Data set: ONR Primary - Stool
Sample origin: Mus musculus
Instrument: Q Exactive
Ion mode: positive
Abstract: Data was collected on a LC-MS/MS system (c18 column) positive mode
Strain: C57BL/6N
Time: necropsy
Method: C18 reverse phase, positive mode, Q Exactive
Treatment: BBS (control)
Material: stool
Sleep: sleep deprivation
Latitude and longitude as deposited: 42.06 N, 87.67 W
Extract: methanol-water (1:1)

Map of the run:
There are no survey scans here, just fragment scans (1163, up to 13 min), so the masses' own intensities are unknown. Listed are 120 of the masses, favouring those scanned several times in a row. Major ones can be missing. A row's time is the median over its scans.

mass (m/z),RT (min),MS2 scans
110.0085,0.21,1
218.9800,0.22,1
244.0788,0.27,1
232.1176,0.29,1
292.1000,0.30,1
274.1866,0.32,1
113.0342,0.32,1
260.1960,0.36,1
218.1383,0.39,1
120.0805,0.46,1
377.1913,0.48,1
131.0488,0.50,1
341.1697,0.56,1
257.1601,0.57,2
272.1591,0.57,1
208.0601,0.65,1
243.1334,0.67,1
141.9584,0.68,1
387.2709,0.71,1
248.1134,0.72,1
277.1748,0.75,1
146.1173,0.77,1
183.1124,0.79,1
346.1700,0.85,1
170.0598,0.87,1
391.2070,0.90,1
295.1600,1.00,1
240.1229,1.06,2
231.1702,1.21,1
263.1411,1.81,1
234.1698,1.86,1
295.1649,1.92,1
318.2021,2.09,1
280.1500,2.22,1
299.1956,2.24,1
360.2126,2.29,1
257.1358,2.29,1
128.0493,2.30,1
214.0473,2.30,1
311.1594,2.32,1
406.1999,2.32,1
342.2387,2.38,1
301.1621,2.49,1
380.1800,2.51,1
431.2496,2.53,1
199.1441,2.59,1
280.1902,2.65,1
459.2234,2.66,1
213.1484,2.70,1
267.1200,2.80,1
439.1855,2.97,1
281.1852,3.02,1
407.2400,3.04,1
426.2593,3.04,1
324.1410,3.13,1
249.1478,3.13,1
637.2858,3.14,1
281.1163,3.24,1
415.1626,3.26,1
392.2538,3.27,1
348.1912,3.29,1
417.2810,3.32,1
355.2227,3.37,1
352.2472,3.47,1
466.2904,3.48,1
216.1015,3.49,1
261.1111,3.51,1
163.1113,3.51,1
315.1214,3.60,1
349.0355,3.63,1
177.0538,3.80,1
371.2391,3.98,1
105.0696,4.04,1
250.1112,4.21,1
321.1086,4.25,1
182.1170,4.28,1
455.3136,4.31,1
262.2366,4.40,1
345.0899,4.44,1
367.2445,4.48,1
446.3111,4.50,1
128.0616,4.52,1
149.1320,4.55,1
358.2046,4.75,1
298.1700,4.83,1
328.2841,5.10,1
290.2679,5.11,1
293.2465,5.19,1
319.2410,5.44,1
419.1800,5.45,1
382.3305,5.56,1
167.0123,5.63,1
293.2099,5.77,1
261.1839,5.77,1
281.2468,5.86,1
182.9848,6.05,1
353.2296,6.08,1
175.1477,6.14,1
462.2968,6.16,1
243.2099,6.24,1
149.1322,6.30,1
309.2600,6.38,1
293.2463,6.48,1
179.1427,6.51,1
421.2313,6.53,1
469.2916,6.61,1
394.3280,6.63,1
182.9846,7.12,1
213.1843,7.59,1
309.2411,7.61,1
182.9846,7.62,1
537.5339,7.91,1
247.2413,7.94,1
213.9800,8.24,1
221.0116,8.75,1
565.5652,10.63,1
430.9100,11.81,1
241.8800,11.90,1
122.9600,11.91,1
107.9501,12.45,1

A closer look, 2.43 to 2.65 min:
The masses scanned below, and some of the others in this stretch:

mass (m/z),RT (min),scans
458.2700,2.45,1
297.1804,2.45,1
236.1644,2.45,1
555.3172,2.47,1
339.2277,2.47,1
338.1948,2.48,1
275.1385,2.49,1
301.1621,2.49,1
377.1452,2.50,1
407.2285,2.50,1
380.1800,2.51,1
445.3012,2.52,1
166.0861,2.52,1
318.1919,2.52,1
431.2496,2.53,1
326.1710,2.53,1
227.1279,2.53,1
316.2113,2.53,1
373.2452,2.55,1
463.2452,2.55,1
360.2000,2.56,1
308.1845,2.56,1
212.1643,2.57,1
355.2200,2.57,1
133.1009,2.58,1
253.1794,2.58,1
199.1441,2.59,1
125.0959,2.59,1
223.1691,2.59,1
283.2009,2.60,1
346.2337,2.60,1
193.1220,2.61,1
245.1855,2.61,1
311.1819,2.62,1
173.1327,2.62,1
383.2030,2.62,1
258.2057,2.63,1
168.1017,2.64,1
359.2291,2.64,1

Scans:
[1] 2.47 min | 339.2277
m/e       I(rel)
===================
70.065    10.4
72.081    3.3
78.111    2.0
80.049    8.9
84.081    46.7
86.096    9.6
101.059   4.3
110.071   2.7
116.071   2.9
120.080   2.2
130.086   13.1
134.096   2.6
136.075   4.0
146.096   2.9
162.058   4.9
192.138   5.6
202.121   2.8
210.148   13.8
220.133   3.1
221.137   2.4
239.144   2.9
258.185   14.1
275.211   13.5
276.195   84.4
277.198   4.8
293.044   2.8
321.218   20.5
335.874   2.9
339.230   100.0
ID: Losses from the precursor: H2O to 321.218, CH2O2 + H2O to 275.211. Tentative formulas, best first: C18H31N2O4+, score 0.80. Top candidate: [M+H]+ of C18H30N2O4. Under C18H31N2O4+: assigned product ions: 276.195 C17H26NO2+, 275.211 C17H27N2O+, 258.185 C17H24NO+, 210.148 C12H20NO2+, 192.138 C12H18NO+, 136.075 C8H10NO+, 130.086 C6H12NO2+, 101.059 C5H9O2+, 86.096 C5H12N+, 84.081 C5H10N+, 80.049 C5H6N+, 70.065 C4H8N+.

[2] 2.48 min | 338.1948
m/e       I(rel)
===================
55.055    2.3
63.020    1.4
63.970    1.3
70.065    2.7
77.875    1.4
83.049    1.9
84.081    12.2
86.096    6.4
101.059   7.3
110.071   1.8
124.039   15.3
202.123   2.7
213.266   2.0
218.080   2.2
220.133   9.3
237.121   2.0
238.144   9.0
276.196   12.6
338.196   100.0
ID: Best ion formula, uncertain: C18H28NO5+. This scan alone may not settle the call. (p = 0.69).
Peak assignments:
  55.055: C4H7+
  70.065: C4H8N+
  83.049: C5H7O+
  84.081: C5H10N+
  86.096: C5H12N+
  101.059: C5H9O2+
  124.039: C6H6NO2+
  220.133: C13H18NO2+
  238.144: C13H20NO3+
  276.196: C17H26NO2+ (CH2O3 lost)
  338.196: precursor
Ranked candidates for C18H27NO5 [M+H]+:
  Neosarranicine, CC=C(C)C(=O)OC1CCN2CCC(COC(=O)C(=CC)CO)C12 0.14
  3,6-tigloyloxy-7-hydroxytropane, CC=C(C)C(=O)OC1CC2C(O)C(OC(=O)C(C)=CC)C(C1)N2C 0.06
  other 0.80

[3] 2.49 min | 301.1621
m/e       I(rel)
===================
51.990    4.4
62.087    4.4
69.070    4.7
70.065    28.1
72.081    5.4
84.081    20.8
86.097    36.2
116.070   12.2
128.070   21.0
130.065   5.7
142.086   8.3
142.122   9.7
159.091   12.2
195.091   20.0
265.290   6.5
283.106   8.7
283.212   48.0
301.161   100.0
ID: By mass alone: 159.091 C10H11N2+, 142.122 C8H16NO+, 142.086 C7H12NO2+, 130.065 C9H8N+, 128.070 C6H10NO2+, 116.070 C5H10NO2+, 86.097 C5H12N+, 84.081 C5H10N+, 72.081 C4H10N+, 70.065 C4H8N+, 69.070 C5H9+. Often a marker: 159.091 (tryptophan immonium), 86.097 (leucine or isoleucine immonium), 84.081 (lysine or pipecolate immonium); isomers are possible.

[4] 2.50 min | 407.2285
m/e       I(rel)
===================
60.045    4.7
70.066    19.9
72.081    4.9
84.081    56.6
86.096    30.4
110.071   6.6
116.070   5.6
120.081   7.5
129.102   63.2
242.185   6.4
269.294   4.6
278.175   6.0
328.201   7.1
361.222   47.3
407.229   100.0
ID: Best ion formula, uncertain: C20H31N4O5+. The call may need more than this one scan. (p = 0.62).
Peak assignments:
  60.045: C2H6NO+
  70.066: C4H8N+
  72.081: C4H10N+
  84.081: C5H10N+
  86.096: C5H12N+
  110.071: C5H8N3+
  116.070: C5H10NO2+
  120.081: C8H10N+
  129.102: C6H13N2O+
  242.185: C12H24N3O2+
  278.175: C16H24NO3+
  328.201: C19H26N3O2+ (CH5NO3 lost)
  361.222: C19H29N4O3+ (CH2O2 lost)
  407.229: precursor
Ranked candidates for C20H30N4O5 [M+H]+:
  Ile-Gln-Phe, CCC(C)C(N)C(=O)NC(CCC(N)=O)C(=O)NC(Cc1ccccc1)C(=O)O 0.19
  Leu-Gln-Phe, CC(C)CC(N)C(=O)NC(CCC(N)=O)C(=O)NC(Cc1ccccc1)C(=O)O 0.06
  other 0.75

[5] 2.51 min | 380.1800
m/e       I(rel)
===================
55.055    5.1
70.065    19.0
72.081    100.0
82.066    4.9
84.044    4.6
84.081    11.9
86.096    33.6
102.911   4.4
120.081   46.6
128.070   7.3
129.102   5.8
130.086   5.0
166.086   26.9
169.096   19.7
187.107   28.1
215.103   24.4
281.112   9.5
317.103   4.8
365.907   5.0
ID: [M+H]+ of C18H25N3O6; a weak lead is Val-Asp-Phe, CC(C)C(N)C(=O)NC(CC(=O)O)C(=O)NC(Cc1ccccc1)C(=O)O or something close to it. (p = 0.57). Likely class: Polypeptides.
Peak assignments:
  55.055: C4H7+
  70.065: C4H8N+
  72.081: C4H10N+
  82.066: C5H8N+
  84.044: C4H6NO+
  84.081: C5H10N+
  86.096: C5H12N+
  120.081: C8H10N+
  128.070: C6H10NO2+
  129.102: C6H13N2O+
  130.086: C6H12NO2+
  166.086: C9H12NO2+
  169.096: C8H13N2O2+
  187.107: C8H15N2O3+
  215.103: C9H15N2O4+
  281.112: C13H17N2O5+ (C5H9NO lost)

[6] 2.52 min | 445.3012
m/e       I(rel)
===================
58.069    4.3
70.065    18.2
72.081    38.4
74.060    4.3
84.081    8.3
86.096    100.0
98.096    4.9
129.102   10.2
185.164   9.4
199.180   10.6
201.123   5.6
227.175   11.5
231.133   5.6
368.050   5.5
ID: Likely formula C21H40N4O6 ([M+H]+, ion C21H41N4O6+). (p = 0.95).
Peak assignments:
  70.065: C4H8N+
  72.081: C4H10N+
  74.060: C3H8NO+
  84.081: C5H10N+
  86.096: C5H12N+
  98.096: C6H12N+
  129.102: C6H13N2O+
  185.164: C10H21N2O+
  199.180: C11H23N2O+
  201.123: C9H17N2O3+
  227.175: C12H23N2O2+
  231.133: C10H19N2O4+

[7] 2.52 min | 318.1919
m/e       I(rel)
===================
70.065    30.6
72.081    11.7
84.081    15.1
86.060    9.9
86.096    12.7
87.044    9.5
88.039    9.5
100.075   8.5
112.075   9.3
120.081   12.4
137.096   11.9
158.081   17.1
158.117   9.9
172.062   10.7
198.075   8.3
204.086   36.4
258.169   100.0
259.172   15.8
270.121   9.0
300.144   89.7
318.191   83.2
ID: By mass alone: 158.081 C7H12NO3+, 137.096 C9H13O+, 100.075 C5H10NO+, 88.039 C3H6NO2+, 87.044 C4H7O2+, 86.096 C5H12N+, 86.060 C4H8NO+, 84.081 C5H10N+, 72.081 C4H10N+, 70.065 C4H8N+. Often a marker: 84.081 (lysine or pipecolate immonium), 70.065 (proline immonium); isomers are possible.

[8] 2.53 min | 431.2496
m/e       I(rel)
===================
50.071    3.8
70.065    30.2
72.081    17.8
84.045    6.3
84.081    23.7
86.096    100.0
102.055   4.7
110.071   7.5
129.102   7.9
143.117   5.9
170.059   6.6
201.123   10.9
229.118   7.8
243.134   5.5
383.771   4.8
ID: Likely formula C19H34N4O7 ([M+H]+, ion C19H35N4O7+). (p = 0.97).
Peak assignments:
  70.065: C4H8N+
  72.081: C4H10N+
  84.045: C4H6NO+
  84.081: C5H10N+
  86.096: C5H12N+
  102.055: C4H8NO2+
  110.071: C5H8N3+
  129.102: C6H13N2O+
  143.117: C7H15N2O+
  170.059: C11H8NO+
  201.123: C9H17N2O3+
  229.118: C10H17N2O4+
  243.134: C11H19N2O4+

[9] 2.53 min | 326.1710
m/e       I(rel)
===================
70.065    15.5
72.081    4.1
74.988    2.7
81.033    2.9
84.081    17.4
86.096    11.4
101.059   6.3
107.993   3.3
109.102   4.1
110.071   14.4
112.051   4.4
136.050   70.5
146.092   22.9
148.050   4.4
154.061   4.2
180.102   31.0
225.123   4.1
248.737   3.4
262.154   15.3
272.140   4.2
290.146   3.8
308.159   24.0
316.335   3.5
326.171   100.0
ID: Likely formula C15H23N3O5 ([M+H]+, ion C15H24N3O5+). (p = 0.80).
Peak assignments:
  70.065: C4H8N+
  72.081: C4H10N+
  81.033: C5H5O+
  84.081: C5H10N+
  86.096: C5H12N+
  101.059: C5H9O2+
  107.993: CH2NO5+
  109.102: C8H13+
  110.071: C5H8N3+
  112.051: C4H6N3O+
  136.050: C6H6N3O+
  146.092: C5H12N3O2+
  148.050: C7H6N3O+
  154.061: C6H8N3O2+
  180.102: C10H14NO2+
  225.123: C11H17N2O3+
  262.154: C14H20N3O2+ (CH2O2 + H2O lost)
  272.140: C15H18N3O2+ (3 H2O lost)
  308.159: C15H22N3O4+ (H2O lost)
  326.171: precursor
Ranked candidates for C15H23N3O5 [M+H]+:
  O=C(O)CCCCCCCC(=O)NC(Cc1cnc[nH]1)C(=O)O (in silico) 0.17
  other 0.83

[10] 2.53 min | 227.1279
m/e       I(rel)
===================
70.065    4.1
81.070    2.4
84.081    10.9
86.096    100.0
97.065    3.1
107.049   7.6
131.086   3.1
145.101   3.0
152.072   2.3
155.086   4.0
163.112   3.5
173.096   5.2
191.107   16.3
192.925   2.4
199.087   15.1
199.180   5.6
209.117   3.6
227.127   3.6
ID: Losses from the precursor: 2 H2O to 191.107. By mass alone: 107.049 C7H7O+, 86.096 C5H12N+, 84.081 C5H10N+. Often a marker: 86.096 (leucine or isoleucine immonium); isomers are possible.

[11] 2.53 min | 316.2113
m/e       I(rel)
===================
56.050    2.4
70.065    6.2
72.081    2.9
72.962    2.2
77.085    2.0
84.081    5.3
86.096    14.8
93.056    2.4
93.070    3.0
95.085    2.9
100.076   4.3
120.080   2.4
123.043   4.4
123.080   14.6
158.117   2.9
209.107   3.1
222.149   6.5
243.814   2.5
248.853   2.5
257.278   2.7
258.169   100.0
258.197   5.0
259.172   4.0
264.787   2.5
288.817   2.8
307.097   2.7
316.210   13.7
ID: Best ion formula, uncertain: C16H30NO5+. (p = 0.66).
Peak assignments:
  70.065: C4H8N+
  84.081: C5H10N+
  86.096: C5H12N+
  100.076: C5H10NO+
  123.043: C7H7O2+
  123.080: C8H11O+
  222.149: C13H20NO2+
  258.169: C13H24NO4+ (C3H6O lost)
  316.210: precursor

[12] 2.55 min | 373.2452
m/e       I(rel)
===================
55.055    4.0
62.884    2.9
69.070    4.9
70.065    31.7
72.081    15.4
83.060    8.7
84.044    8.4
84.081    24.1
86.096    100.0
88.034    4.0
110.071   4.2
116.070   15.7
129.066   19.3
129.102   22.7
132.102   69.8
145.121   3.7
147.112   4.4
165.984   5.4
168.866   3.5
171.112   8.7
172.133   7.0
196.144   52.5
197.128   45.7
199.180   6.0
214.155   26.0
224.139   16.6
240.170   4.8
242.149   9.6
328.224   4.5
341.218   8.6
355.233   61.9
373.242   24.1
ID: Likely formula C17H32N4O5 ([M+H]+, ion C17H33N4O5+). (p = 0.96).
Peak assignments:
  69.070: C5H9+
  70.065: C4H8N+
  72.081: C4H10N+
  83.060: C4H7N2+
  84.044: C4H6NO+
  84.081: C5H10N+
  86.096: C5H12N+
  110.071: C5H8N3+
  116.070: C5H10NO2+
  129.066: C5H9N2O2+
  129.102: C6H13N2O+
  132.102: C6H14NO2+
  147.112: C6H15N2O2+
  171.112: C8H15N2O2+
  172.133: C9H18NO2+
  196.144: C10H18N3O+
  197.128: C10H17N2O2+
  199.180: C11H23N2O+
  214.155: C10H20N3O2+
  224.139: C11H18N3O2+
  240.170: C12H22N3O2+
  242.149: C11H20N3O3+
  341.218: C16H29N4O4+ (CH4O lost)
  355.233: C17H31N4O4+ (H2O lost)
  373.242: precursor
Ranked candidates for C17H32N4O5 [M+H]+:
  Gln-Ile-Leu, CCC(C)C(NC(=O)C(N)CCC(N)=O)C(=O)NC(CC(C)C)C(=O)O 0.08
  Gln-Leu-Ile, CCC(C)C(NC(=O)C(CC(C)C)NC(=O)C(N)CCC(N)=O)C(=O)O 0.05
  Gln-Leu-Leu, CC(C)CC(NC(=O)C(CC(C)C)NC(=O)C(N)CCC(N)=O)C(=O)O 0.05
  other 0.82

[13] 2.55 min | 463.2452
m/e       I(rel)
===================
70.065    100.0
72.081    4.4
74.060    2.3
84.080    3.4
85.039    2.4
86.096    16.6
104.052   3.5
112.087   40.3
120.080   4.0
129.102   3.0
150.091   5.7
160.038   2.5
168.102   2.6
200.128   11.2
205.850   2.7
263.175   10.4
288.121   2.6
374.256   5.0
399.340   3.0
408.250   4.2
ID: By mass alone: 150.091 C9H12NO+, 112.087 C5H10N3+, 86.096 C5H12N+, 70.065 C4H8N+. Often a marker: 86.096 (leucine or isoleucine immonium), 70.065 (proline immonium); isomers are possible.

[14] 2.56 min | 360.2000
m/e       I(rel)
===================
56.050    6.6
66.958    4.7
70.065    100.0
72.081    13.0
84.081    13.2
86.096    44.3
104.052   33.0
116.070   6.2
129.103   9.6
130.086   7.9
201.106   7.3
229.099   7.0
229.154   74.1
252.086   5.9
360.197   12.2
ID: By mass alone: 130.086 C6H12NO2+, 129.103 C6H13N2O+, 116.070 C5H10NO2+, 86.096 C5H12N+, 84.081 C5H10N+, 72.081 C4H10N+, 70.065 C4H8N+, 56.050 C3H6N+. Often a marker: 86.096 (leucine or isoleucine immonium), 70.065 (proline immonium); isomers are possible.

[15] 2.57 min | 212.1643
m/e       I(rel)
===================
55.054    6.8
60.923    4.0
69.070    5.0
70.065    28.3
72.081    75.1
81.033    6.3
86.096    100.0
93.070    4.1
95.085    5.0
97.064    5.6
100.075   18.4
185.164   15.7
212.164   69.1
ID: Best ion formula, uncertain: C12H22NO2+. Another ion of the same compound would help confirm this. (p = 0.81).
Peak assignments:
  55.054: C4H7+
  69.070: C5H9+
  70.065: C4H8N+
  72.081: C4H10N+
  81.033: C5H5O+
  86.096: C5H12N+
  93.070: C7H9+
  95.085: C7H11+
  97.064: C6H9O+
  100.075: C5H10NO+
  212.164: precursor

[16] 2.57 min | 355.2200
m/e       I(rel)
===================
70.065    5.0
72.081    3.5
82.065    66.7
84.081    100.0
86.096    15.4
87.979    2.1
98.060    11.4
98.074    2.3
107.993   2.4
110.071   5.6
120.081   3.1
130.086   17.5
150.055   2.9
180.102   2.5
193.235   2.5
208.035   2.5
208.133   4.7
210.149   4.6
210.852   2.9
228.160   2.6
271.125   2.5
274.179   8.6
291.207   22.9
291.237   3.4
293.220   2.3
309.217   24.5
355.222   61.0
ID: Best ion formula, uncertain: C18H31N2O5+. This scan alone may not settle the call. (p = 0.53).
Peak assignments:
  70.065: C4H8N+
  82.065: C5H8N+
  84.081: C5H10N+
  86.096: C5H12N+
  98.060: C5H8NO+
  130.086: C6H12NO2+
  208.133: C12H18NO2+
  210.149: C12H20NO2+
  274.179: C17H24NO2+
  291.207: C17H27N2O2+ (CH2O2 + H2O lost)
  309.217: C17H29N2O3+ (CH2O2 lost)
  355.222: precursor

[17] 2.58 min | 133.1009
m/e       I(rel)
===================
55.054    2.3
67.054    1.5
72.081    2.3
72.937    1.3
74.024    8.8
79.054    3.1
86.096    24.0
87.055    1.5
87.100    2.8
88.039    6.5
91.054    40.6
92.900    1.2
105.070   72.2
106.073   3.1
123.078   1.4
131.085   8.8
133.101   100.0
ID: Losses from the precursor: C2H4 to 105.070, C3H6 to 91.054. By mass alone: 131.085 C10H11+, 105.070 C8H9+, 91.054 C7H7+. Often a marker: 91.054 (benzyl or tropylium); isomers are possible.

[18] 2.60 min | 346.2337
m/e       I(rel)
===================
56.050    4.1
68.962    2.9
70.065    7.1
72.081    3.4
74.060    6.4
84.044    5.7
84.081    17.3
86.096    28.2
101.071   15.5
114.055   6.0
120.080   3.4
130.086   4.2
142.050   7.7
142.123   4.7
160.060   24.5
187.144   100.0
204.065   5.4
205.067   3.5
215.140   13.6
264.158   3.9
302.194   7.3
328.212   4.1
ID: Likely formula C16H31N3O5 ([M+H]+, ion C16H32N3O5+). (p = 0.97).
Peak assignments:
  56.050: C3H6N+
  70.065: C4H8N+
  74.060: C3H8NO+
  84.044: C4H6NO+
  84.081: C5H10N+
  86.096: C5H12N+
  101.071: C4H9N2O+
  114.055: C5H8NO2+
  130.086: C6H12NO2+
  142.050: C6H8NO3+
  160.060: C6H10NO4+
  187.144: C9H19N2O2+
  302.194: C15H28NO5+ (CH4N2 lost)

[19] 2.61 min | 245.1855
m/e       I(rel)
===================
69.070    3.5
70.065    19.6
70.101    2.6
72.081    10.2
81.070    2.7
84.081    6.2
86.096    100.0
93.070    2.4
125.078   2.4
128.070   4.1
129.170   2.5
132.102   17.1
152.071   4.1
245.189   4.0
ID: Tentative: H-Leu-Ile-OH (C12H24N2O3, [M+H]+), CCC(C)C(NC(=O)C(N)CC(C)C)C(=O)O, or a close isomer. The isomer Leucylleucine (CC(C)CC(N)C(=O)NC(CC(C)C)C(=O)O) fits about as well.
Peak assignments:
  69.070: C5H9+
  70.065: C4H8N+
  72.081: C4H10N+
  84.081: C5H10N+
  86.096: C5H12N+
  132.102: C6H14NO2+

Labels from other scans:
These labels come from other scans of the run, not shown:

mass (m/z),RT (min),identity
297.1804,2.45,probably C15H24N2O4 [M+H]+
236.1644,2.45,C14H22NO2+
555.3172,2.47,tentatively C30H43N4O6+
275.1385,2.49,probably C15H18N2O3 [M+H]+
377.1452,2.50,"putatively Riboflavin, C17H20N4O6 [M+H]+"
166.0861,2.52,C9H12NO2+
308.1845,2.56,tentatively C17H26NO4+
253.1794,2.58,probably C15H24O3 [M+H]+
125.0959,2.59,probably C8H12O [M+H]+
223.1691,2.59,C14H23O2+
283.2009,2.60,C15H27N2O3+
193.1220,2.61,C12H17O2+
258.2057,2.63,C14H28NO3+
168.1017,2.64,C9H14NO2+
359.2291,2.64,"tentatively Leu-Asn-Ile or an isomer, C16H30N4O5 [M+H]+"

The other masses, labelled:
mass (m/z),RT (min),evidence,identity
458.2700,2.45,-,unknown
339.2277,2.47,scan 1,unknown
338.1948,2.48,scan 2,tentatively C18H28NO5+
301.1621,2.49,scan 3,unknown
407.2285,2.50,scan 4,tentatively C20H31N4O5+
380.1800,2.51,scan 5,"tentatively Val-Asp-Phe or an isomer, C18H25N3O6 [M+H]+"
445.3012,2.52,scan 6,probably C21H40N4O6 [M+H]+
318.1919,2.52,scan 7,unknown
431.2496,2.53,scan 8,probably C19H34N4O7 [M+H]+
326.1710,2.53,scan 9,probably C15H23N3O5 [M+H]+
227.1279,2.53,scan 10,unknown
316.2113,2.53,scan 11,tentatively C16H30NO5+
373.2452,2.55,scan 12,probably C17H32N4O5 [M+H]+
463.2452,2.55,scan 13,unknown
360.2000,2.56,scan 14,unknown
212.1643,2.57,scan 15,tentatively C12H22NO2+
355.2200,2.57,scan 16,tentatively C18H31N2O5+
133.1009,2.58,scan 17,unknown
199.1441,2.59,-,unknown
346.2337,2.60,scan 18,probably C16H31N3O5 [M+H]+
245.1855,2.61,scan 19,"tentatively H-Leu-Ile-OH or an isomer, C12H24N2O3 [M+H]+"
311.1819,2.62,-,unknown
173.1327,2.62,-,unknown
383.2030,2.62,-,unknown